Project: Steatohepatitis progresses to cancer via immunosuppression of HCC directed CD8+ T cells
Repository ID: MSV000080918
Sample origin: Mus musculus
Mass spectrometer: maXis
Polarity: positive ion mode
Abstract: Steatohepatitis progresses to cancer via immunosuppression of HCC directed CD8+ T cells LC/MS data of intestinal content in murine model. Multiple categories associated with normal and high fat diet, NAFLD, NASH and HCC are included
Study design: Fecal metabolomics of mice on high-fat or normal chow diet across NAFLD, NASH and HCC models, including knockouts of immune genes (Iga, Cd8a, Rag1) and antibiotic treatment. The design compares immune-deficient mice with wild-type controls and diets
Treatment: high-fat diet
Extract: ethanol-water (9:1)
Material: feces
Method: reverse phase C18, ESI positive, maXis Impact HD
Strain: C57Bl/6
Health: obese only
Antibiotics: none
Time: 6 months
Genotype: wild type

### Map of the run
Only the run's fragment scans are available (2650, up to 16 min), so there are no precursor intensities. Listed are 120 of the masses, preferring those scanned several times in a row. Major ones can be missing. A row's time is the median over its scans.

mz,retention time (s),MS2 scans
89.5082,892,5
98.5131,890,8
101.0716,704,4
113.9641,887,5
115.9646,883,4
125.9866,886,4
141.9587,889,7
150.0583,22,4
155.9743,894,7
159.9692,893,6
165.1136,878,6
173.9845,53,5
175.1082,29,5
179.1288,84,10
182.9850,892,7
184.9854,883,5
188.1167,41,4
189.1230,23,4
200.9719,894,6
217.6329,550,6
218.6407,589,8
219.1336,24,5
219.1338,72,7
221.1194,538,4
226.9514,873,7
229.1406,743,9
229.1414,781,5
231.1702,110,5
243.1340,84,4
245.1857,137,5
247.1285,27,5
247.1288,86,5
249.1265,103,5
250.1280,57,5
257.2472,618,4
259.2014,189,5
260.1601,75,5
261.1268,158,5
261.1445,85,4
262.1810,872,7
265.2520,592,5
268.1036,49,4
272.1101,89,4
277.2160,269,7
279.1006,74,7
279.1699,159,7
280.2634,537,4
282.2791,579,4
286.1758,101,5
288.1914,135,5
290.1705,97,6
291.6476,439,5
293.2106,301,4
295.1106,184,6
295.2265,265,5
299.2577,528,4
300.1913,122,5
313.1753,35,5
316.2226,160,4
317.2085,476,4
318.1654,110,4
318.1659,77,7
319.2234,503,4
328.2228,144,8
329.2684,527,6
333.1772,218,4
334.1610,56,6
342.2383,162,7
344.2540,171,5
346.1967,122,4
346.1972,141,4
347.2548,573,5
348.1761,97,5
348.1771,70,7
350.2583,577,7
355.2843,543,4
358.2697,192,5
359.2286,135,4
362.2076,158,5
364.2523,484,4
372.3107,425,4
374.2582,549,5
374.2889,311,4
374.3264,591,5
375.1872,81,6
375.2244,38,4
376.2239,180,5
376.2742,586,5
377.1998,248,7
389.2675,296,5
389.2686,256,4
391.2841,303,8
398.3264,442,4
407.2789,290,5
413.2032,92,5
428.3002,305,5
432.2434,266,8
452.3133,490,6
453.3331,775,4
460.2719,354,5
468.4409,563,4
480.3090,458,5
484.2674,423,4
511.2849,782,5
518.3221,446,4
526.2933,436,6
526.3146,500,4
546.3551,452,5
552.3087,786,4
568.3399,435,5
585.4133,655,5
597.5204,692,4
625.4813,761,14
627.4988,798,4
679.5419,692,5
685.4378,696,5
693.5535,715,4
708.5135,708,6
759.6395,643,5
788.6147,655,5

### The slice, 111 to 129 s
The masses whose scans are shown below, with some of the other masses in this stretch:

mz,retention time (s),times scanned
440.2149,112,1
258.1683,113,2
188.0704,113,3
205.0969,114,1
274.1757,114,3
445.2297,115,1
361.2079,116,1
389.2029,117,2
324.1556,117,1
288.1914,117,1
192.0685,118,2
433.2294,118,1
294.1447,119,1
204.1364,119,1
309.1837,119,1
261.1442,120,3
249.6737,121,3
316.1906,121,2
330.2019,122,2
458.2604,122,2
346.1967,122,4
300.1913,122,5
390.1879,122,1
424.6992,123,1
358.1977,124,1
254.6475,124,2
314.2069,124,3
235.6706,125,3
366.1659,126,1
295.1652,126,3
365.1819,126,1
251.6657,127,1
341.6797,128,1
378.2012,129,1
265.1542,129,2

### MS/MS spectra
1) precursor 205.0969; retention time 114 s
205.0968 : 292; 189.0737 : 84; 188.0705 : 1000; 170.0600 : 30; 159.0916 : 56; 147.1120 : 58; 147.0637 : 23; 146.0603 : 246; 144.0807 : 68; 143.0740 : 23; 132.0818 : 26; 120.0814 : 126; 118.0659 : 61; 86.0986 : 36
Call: C11H12N2O2, seen as [M+H]+. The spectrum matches Tryptophan, C(=O)(O)C(N)Cc1c[nH]c2ccccc12 (MSI level 2). Ambiguous: O=C(O)CNCc1c[nH]c2ccccc12 fits too. Compound class: Organoheterocyclic compounds / Indoles and derivatives.
Peaks: 205.0968 C11H13N2O2+ (precursor); 188.0705 C11H10NO2+ (loss of NH3); 170.0600 C11H8NO+ (loss of H2O + NH3); 159.0916 C10H11N2+ (loss of CH2O2); 146.0603 C9H8NO+ (loss of C2H5NO); 144.0807 C10H10N+ (loss of CH3NO2); 132.0818 C9H10N+ (loss of C2H3NO2); 118.0659 C8H8N+ (loss of C3H5NO2)

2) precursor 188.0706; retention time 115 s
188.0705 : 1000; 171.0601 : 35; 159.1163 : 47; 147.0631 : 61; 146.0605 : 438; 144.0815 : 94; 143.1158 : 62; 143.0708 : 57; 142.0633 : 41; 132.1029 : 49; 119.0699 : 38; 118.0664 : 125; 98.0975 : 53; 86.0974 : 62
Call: Elutes with scan 1, and together they fit one molecule, C11H12N2O2, as [M+H]+ there and [M+H-NH3]+ here. That would make the ion C11H10NO2+.
Peaks: 188.0705 C11H10NO2+ (precursor); 146.0605 C9H8NO+ (loss of C2H2O); 144.0815 C10H10N+ (loss of CO2)

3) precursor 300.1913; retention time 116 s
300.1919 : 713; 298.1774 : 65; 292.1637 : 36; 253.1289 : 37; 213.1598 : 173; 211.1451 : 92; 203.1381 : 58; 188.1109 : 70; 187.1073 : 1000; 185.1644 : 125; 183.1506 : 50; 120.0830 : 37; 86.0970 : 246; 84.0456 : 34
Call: Likely formula C14H25N3O4 ([M+H]+, ion C14H26N3O4+). (p = 0.94).
Structure candidates for C14H25N3O4 [M+H]+, most likely first: Ile-Pro-Ala, CCC(C)C(N)C(=O)N1CCCC1C(=O)NC(C)C(=O)O: 0.15; Leu-Pro-Ala, CC(C)CC(N)C(=O)N1CCCC1C(=O)NC(C)C(=O)O: 0.10; not listed: 0.75
Peaks: 300.1919 C14H26N3O4+ (precursor); 213.1598 C11H21N2O2+ (loss of C3H5NO2); 211.1451 C11H19N2O2+ (loss of C3H7NO2); 187.1073 C8H15N2O3+; 185.1644 C10H21N2O+; 86.0970 C5H12N+

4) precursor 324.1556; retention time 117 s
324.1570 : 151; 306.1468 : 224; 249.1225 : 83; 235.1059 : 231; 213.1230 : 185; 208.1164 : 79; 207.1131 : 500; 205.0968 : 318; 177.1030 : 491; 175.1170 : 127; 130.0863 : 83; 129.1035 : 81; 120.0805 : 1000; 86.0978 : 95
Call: Best ion formula, uncertain: C15H22N3O5+. (p = 0.59).
Structure candidates for C15H21N3O5 [M+H]+, most likely first: Ser-Phe-Ala, CC(NC(=O)C(Cc1ccccc1)NC(=O)C(N)CO)C(=O)O: 0.14; Phe-Ser-Ala, CC(NC(=O)C(CO)NC(=O)C(N)Cc1ccccc1)C(=O)O: 0.12; Gly-Phe-Thr, CC(O)C(NC(=O)C(Cc1ccccc1)NC(=O)CN)C(=O)O: 0.07; Phe-Gly-Thr, CC(O)C(NC(=O)CNC(=O)C(N)Cc1ccccc1)C(=O)O: 0.05; not listed: 0.62
Peaks: 324.1570 C15H22N3O5+ (precursor); 306.1468 C15H20N3O4+ (loss of H2O); 249.1225 C13H17N2O3+ (loss of C2H5NO2); 213.1230 C10H17N2O3+; 207.1131 C11H15N2O2+; 205.0968 C11H13N2O2+; 177.1030 C10H13N2O+; 130.0863 C6H12NO2+; 120.0805 C8H10N+

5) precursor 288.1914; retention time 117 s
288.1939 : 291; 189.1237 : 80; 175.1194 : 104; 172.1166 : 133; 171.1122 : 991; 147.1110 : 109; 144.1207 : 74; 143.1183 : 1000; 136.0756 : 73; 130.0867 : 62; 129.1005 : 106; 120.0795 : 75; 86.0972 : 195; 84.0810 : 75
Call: Likely formula C13H25N3O4 ([M+H]+, ion C13H26N3O4+). (p = 0.96).
Structure candidates for C13H25N3O4 [M+H]+, most likely first: Gly-Leu-Val, CC(C)CC(NC(=O)CN)C(=O)NC(C(=O)O)C(C)C: 0.06; Gly-Ile-Val, CCC(C)C(NC(=O)CN)C(=O)NC(C(=O)O)C(C)C: 0.04; not listed: 0.90
Peaks: 288.1939 C13H26N3O4+ (precursor); 189.1237 C8H17N2O3+ (loss of C5H9NO); 171.1122 C8H15N2O2+; 143.1183 C7H15N2O+; 136.0756 C8H10NO+; 130.0867 C6H12NO2+; 86.0972 C5H12N+; 84.0810 C5H10N+

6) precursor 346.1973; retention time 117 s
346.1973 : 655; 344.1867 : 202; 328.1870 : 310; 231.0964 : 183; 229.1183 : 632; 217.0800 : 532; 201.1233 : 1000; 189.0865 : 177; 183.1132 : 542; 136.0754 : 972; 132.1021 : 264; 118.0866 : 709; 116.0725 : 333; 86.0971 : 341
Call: Likely formula C15H27N3O6 ([M+H]+, ion C15H28N3O6+). (p = 0.96).
Structure candidates for C15H27N3O6 [M+H]+, most likely first: Glu-Val-Val, CC(C)C(NC(=O)C(NC(=O)C(N)CCC(=O)O)C(C)C)C(=O)O: 0.16; not listed: 0.84
Peaks: 346.1973 C15H28N3O6+ (precursor); 328.1870 C15H26N3O5+ (loss of H2O); 229.1183 C10H17N2O4+; 201.1233 C9H17N2O3+; 189.0865 C7H13N2O4+; 183.1132 C9H15N2O2+; 136.0754 C8H10NO+; 132.1021 C6H14NO2+; 118.0866 C5H12NO2+; 86.0971 C5H12N+

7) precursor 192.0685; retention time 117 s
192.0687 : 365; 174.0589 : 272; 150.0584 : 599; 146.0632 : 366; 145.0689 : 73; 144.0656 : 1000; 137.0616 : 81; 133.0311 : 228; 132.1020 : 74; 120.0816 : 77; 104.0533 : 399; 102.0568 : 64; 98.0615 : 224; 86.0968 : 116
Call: Formula C7H13NO3S, ion [M+H]+. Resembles N-acetyl-dl-methionine (C(C)(=O)NC(CCSC)C(=O)O) but not peak for peak; possibly an isomer.
Peaks: 192.0687 C7H14NO3S+ (precursor); 174.0589 C7H12NO2S+ (loss of H2O); 150.0584 C5H12NO2S+ (loss of C2H2O); 146.0632 C6H12NOS+ (loss of CH2O2); 144.0656 C6H10NO3+ (loss of CH4S); 133.0311 C5H9O2S+ (loss of C2H5NO); 104.0533 C4H10NS+ (loss of C3H4O3)

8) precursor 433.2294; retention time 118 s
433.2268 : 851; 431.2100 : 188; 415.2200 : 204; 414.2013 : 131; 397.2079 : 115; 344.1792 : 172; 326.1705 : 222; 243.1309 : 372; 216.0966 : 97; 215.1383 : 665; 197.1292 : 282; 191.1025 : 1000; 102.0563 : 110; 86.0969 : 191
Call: Mass differences fit H2O to 415.2200, 2 H2O to 397.2079. By mass alone: 86.0969 C5H12N+. Often a marker: 86.0969 (leucine or isoleucine immonium); isomers are possible. No formula scored well. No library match.

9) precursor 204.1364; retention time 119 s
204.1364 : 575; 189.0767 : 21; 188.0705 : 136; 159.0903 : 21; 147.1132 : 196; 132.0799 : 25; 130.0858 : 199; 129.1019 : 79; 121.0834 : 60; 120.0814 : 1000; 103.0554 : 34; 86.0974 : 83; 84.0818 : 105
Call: By mass alone: 147.1132 C6H15N2O2+. No formula scored well. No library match.

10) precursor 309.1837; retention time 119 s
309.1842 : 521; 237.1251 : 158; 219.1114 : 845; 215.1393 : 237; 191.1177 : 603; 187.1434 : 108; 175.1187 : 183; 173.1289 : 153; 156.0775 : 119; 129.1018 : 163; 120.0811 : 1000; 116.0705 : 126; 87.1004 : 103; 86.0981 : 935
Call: By mass alone: 173.1289 C8H17N2O2+, 120.0811 C8H10N+, 116.0705 C5H10NO2+. Often a marker: 120.0811 (phenylalanine immonium); isomers are possible. No formula scored well. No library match.

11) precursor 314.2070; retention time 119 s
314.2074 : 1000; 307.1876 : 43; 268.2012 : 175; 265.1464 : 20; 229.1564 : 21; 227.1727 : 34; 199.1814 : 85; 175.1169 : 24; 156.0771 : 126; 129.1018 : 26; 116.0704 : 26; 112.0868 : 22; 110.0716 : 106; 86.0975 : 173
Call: Ion formula C15H28N3O4+; adduct and structure open. (p = 0.96).
Peaks: 314.2074 C15H28N3O4+ (precursor); 268.2012 C14H26N3O2+ (loss of CH2O2); 199.1814 C11H23N2O+; 156.0771 C6H10N3O2+; 129.1018 C6H13N2O+; 116.0704 C5H10NO2+; 112.0868 C5H10N3+; 110.0716 C5H8N3+; 86.0975 C5H12N+

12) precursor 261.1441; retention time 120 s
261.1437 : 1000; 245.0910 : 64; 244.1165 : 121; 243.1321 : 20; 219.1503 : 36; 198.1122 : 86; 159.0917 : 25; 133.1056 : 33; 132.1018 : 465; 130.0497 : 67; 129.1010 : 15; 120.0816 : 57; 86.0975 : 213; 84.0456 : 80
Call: [M+H]+ of C11H20N2O5; a weak lead is gamma-Glutamylleucine, CC(C)CC(NC(=O)CCC(N)C(=O)O)C(=O)O or something close to it. (p = 0.54). Likely class: Carboxylic acids and derivatives. A better scan would help confirm this.
Structure candidates for C11H20N2O5 [M+H]+, most likely first: gamma-Glutamylleucine, CC(C)CC(NC(=O)CCC(N)C(=O)O)C(=O)O: 0.20; gamma-Glu-Ile, CCC(C)C(NC(=O)CCC(N)C(=O)O)C(=O)O: 0.15; Glu-Leu, CC(C)CC(NC(=O)C(N)CCC(=O)O)C(=O)O: 0.03; not listed: 0.62
Peaks: 261.1437 C11H21N2O5+ (precursor); 198.1122 C10H16NO3+ (loss of CH5NO2); 159.0917 C10H11N2+; 132.1018 C6H14NO2+; 130.0497 C5H8NO3+; 120.0816 C8H10N+; 86.0975 C5H12N+

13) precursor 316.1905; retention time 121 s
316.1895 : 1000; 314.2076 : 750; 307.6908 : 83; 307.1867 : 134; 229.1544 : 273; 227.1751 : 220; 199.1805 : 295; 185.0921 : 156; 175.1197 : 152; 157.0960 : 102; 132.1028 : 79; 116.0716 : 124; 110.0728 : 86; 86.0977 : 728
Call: By mass alone: 132.1028 C6H14NO2+, 116.0716 C5H10NO2+. No formula scored well. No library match.

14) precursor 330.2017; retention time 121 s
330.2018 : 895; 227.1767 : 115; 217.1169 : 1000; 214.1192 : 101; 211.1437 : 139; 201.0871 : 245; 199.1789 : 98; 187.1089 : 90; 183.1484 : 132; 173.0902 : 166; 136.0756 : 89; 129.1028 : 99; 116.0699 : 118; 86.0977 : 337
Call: Ion formula C15H28N3O5+; adduct and structure open. A better scan would help confirm this.

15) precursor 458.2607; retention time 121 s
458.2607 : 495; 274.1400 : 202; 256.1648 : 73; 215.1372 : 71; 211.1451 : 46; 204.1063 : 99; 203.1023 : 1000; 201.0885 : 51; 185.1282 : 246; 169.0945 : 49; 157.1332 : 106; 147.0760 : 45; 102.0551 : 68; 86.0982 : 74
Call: Likely formula C20H35N5O7 ([M+H]+, ion C20H36N5O7+). (p = 0.93). Likely class: Polypeptides.
Structure candidates for C20H35N5O7 [M+H]+, most likely first: CC(C)CC(NC(=O)C(C)N)C(=O)NC(C)C(=O)N1CCCC1C(=O)NC(CO)C(=O)O (in silico): 0.12; CCC(C)C(NC(=O)C(C)N)C(=O)NC(C)C(=O)N1CCCC1C(=O)NC(CO)C(=O)O (in silico): 0.04; not listed: 0.84
Peaks: 458.2607 C20H36N5O7+ (precursor); 274.1400 C11H20N3O5+; 256.1648 C12H22N3O3+; 211.1451 C11H19N2O2+; 203.1023 C8H15N2O4+; 185.1282 C9H17N2O2+; 157.1332 C8H17N2O+; 147.0760 C5H11N2O3+; 102.0551 C4H8NO2+

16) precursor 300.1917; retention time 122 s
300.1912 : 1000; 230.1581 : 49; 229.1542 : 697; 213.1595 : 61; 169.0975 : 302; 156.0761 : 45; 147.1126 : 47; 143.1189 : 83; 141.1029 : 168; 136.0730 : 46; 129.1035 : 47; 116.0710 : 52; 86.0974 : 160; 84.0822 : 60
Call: Likely formula C14H25N3O4 ([M+H]+, ion C14H26N3O4+). (p = 0.97).
Structure candidates for C14H25N3O4 [M+H]+, most likely first: Ala-Pro-Ile, CCC(C)C(NC(=O)C1CCCN1C(=O)C(C)N)C(=O)O: 0.14; Ala-Pro-Leu, CC(C)CC(NC(=O)C1CCCN1C(=O)C(C)N)C(=O)O: 0.07; not listed: 0.79
Peaks: 300.1912 C14H26N3O4+ (precursor); 229.1542 C11H21N2O3+ (loss of C3H5NO); 213.1595 C11H21N2O2+ (loss of C3H5NO2); 169.0975 C8H13N2O2+; 156.0761 C6H10N3O2+; 147.1126 C6H15N2O2+; 143.1189 C7H15N2O+; 141.1029 C7H13N2O+; 116.0710 C5H10NO2+; 86.0974 C5H12N+

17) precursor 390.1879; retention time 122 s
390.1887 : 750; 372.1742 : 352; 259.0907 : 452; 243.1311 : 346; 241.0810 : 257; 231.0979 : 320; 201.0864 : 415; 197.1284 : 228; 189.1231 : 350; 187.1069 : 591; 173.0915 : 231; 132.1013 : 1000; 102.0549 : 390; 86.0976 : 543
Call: By mass alone: 173.0915 C7H13N2O3+, 102.0549 C4H8NO2+. No formula scored well. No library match.

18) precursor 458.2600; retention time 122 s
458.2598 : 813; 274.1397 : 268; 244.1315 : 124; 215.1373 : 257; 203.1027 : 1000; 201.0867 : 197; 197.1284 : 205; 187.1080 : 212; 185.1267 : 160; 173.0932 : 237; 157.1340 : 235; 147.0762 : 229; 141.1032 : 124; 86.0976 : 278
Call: Likely formula C20H35N5O7 ([M+H]+, ion C20H36N5O7+). A better scan would help confirm this. (p = 0.90).
Structure candidates for C20H35N5O7 [M+H]+, most likely first: CC(C)CC(NC(=O)C(C)N)C(=O)NC(C)C(=O)N1CCCC1C(=O)NC(CO)C(=O)O (in silico): 0.10; CCC(C)C(NC(=O)C(C)N)C(=O)NC(C)C(=O)N1CCCC1C(=O)NC(CO)C(=O)O (in silico): 0.04; not listed: 0.86
Peaks: 458.2598 C20H36N5O7+ (precursor); 274.1397 C11H20N3O5+; 203.1027 C8H15N2O4+; 201.0867 C8H13N2O4+; 197.1284 C10H17N2O2+; 187.1080 C8H15N2O3+; 173.0932 C7H13N2O3+; 157.1340 C8H17N2O+; 147.0762 C5H11N2O3+; 141.1032 C7H13N2O+

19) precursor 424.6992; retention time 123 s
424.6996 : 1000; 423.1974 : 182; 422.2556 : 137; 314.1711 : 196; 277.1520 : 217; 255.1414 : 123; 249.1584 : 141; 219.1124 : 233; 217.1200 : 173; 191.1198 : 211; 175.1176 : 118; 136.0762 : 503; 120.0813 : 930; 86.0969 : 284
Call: By mass alone: 136.0762 C8H10NO+, 120.0813 C8H10N+, 86.0969 C5H12N+. Often a marker: 136.0762 (tyrosine immonium), 120.0813 (phenylalanine immonium), 86.0969 (leucine or isoleucine immonium); isomers are possible. No formula scored well. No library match.

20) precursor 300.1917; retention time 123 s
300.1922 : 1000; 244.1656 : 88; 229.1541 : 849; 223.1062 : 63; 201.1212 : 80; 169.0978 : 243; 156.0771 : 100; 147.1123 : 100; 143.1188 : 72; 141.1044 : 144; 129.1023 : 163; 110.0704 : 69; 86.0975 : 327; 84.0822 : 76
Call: Likely formula C14H25N3O4 ([M+H]+, ion C14H26N3O4+). (p = 0.97).
Structure candidates for C14H25N3O4 [M+H]+, most likely first: Ala-Pro-Ile, CCC(C)C(NC(=O)C1CCCN1C(=O)C(C)N)C(=O)O: 0.14; Ala-Pro-Leu, CC(C)CC(NC(=O)C1CCCN1C(=O)C(C)N)C(=O)O: 0.07; not listed: 0.79
Peaks: 300.1922 C14H26N3O4+ (precursor); 244.1656 C11H22N3O3+ (loss of C3H4O); 229.1541 C11H21N2O3+ (loss of C3H5NO); 169.0978 C8H13N2O2+; 156.0771 C6H10N3O2+; 147.1123 C6H15N2O2+; 143.1188 C7H15N2O+; 129.1023 C6H13N2O+; 86.0975 C5H12N+

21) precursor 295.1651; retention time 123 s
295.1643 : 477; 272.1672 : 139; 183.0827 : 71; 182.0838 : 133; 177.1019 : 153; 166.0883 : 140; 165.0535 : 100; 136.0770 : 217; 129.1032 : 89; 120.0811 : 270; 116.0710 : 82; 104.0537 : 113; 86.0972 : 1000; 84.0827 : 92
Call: Likely formula C15H22N2O4 ([M+H]+, ion C15H23N2O4+). A better scan would help confirm this. (p = 0.92).
Structure candidates for C15H22N2O4 [M+H]+, most likely first: H-Tyr-Ile-OH, CCC(C)C(NC(=O)C(N)Cc1ccc(O)cc1)C(=O)O: 0.06; H-Tyr-Leu-OH, CC(C)CC(NC(=O)C(N)Cc1ccc(O)cc1)C(=O)O: 0.05; not listed: 0.89
Peaks: 295.1643 C15H23N2O4+ (precursor); 182.0838 C12H10N2+•; 177.1019 C10H13N2O+; 129.1032 C6H13N2O+; 120.0811 C8H10N+; 116.0710 C5H10NO2+; 86.0972 C5H12N+

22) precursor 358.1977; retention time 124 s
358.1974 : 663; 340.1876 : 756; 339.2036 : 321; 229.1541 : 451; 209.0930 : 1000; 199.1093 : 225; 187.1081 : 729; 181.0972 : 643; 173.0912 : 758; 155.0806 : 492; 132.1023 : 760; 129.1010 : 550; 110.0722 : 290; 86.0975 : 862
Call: Likely formula C16H27N3O6 ([M+H]+, ion C16H28N3O6+). (p = 0.84).
Peaks: 358.1974 C16H28N3O6+ (precursor); 340.1876 C16H26N3O5+ (loss of H2O); 229.1541 C11H21N2O3+; 209.0930 C10H13N2O3+; 187.1081 C8H15N2O3+; 181.0972 C9H13N2O2+; 132.1023 C6H14NO2+; 110.0722 C5H8N3+; 86.0975 C5H12N+

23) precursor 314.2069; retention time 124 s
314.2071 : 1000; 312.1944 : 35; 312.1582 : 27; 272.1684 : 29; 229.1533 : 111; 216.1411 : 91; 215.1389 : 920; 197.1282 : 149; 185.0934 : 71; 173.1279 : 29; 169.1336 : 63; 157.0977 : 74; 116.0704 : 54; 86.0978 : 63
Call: Likely formula C15H27N3O4 ([M+H]+, ion C15H28N3O4+). (p = 0.93).
Structure candidates for C15H27N3O4 [M+H]+, most likely first: Val-Pro-Val, CC(C)C(N)C(=O)N1CCCC1C(=O)NC(C(=O)O)C(C)C: 0.10; not listed: 0.90
Peaks: 314.2071 C15H28N3O4+ (precursor); 215.1389 C10H19N2O3+ (loss of C5H9NO); 197.1282 C10H17N2O2+; 169.1336 C9H17N2O+; 157.0977 C7H13N2O2+; 116.0704 C5H10NO2+

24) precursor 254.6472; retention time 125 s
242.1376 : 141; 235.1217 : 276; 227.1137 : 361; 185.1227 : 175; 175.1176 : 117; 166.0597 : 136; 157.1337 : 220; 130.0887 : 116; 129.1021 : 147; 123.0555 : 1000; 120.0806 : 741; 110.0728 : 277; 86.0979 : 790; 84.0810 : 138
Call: No formula scored well. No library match.

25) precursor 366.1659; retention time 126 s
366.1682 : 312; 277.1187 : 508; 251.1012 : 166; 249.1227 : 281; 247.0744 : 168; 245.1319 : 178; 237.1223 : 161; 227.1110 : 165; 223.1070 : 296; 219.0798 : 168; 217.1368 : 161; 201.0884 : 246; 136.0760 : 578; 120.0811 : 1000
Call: Best ion formula, uncertain: C17H24N3O6+. (p = 0.59).
Structure candidates for C17H23N3O6 [M+H]+, most likely first: Phe-Glu-Ala, CC(NC(=O)C(CCC(=O)O)NC(=O)C(N)Cc1ccccc1)C(=O)O: 0.14; Glu-Phe-Ala, CC(NC(=O)C(Cc1ccccc1)NC(=O)C(N)CCC(=O)O)C(=O)O: 0.09; not listed: 0.77
Peaks: 366.1682 C17H24N3O6+ (precursor); 277.1187 C14H17N2O4+ (loss of C3H7NO2); 249.1227 C13H17N2O3+; 247.0744 C15H9N3O+•; 223.1070 C11H15N2O3+; 136.0760 C8H10NO+; 120.0811 C8H10N+

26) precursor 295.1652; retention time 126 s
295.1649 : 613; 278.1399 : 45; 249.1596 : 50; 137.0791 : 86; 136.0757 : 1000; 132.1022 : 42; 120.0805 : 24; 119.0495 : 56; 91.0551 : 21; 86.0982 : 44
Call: [M+H]+ of H-Tyr-Leu-OH (C15H22N2O4); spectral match. c1cc(CC(N)C(=O)NC(CC(C)C)C(=O)O)ccc1O Could also be H-Tyr-Ile-OH (CCC(C)C(NC(=O)C(N)Cc1ccc(O)cc1)C(=O)O). (Carboxylic acids and derivatives).
Peaks: 295.1649 C15H23N2O4+ (precursor); 278.1399 C15H20NO4+ (loss of NH3); 249.1596 C14H21N2O2+ (loss of CH2O2); 136.0757 C8H10NO+; 132.1022 C6H14NO2+; 119.0495 C8H7O+; 91.0551 C7H7+

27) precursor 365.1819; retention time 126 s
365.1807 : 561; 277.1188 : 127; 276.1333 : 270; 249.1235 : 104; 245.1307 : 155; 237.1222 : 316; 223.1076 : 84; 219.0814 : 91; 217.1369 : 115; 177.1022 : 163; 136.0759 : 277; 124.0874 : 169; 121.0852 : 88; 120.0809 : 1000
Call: Best ion formula, uncertain: C17H25N4O5+. (p = 0.51).
Peaks: 365.1807 C17H25N4O5+ (precursor); 277.1188 C14H17N2O4+ (loss of C3H8N2O); 276.1333 C14H18N3O3+ (loss of C3H7NO2); 249.1235 C13H17N2O3+; 223.1076 C11H15N2O3+; 177.1022 C10H13N2O+; 136.0759 C8H10NO+; 124.0874 C6H10N3+; 120.0809 C8H10N+

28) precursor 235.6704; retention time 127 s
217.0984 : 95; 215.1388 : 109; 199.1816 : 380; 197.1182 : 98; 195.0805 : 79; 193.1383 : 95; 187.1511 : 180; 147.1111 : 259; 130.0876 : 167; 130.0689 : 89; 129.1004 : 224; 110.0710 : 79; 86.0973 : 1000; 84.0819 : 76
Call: No formula scored well. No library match.

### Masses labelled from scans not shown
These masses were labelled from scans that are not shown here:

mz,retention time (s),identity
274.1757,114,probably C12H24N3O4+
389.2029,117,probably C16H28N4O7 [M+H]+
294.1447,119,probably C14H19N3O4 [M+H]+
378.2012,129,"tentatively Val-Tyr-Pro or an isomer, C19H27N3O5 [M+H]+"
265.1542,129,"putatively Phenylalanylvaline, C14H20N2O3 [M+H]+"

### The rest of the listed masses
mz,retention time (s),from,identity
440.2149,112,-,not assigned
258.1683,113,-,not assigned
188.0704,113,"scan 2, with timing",probably [M+H-NH3]+ of the molecule that gives 205.0969 (putatively Tryptophan or an isomer)
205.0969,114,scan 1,"putatively Tryptophan or an isomer, C11H12N2O2 [M+H]+"
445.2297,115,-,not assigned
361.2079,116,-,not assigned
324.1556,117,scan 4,tentatively C15H22N3O5+
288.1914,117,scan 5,probably C13H25N3O4 [M+H]+
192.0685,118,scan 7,"tentatively N-acetyl-dl-methionine or an isomer, C7H13NO3S [M+H]+"
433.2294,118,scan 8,not assigned
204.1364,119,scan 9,not assigned
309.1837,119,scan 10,not assigned
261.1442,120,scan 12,"tentatively gamma-Glutamylleucine or an isomer, C11H20N2O5 [M+H]+"
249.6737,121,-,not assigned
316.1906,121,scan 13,not assigned
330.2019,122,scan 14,probably C15H28N3O5+
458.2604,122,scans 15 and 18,probably C20H35N5O7 [M+H]+
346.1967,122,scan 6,probably C15H27N3O6 [M+H]+
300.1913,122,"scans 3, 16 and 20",probably C14H25N3O4 [M+H]+
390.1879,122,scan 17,not assigned
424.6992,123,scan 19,not assigned
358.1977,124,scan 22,probably C16H27N3O6 [M+H]+
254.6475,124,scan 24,not assigned
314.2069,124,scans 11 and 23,probably C15H27N3O4 [M+H]+
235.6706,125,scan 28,not assigned
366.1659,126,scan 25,tentatively C17H24N3O6+
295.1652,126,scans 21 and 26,"putatively H-Tyr-Leu-OH or an isomer, C15H22N2O4 [M+H]+"
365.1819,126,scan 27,tentatively C17H25N4O5+
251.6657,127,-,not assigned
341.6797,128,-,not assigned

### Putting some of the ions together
- At 114 s, 2 masses probably come from one molecule, putatively Tryptophan or an isomer (C11H12N2O2): 205.0969 [M+H]+ and 188.0704 [M+H-NH3]+.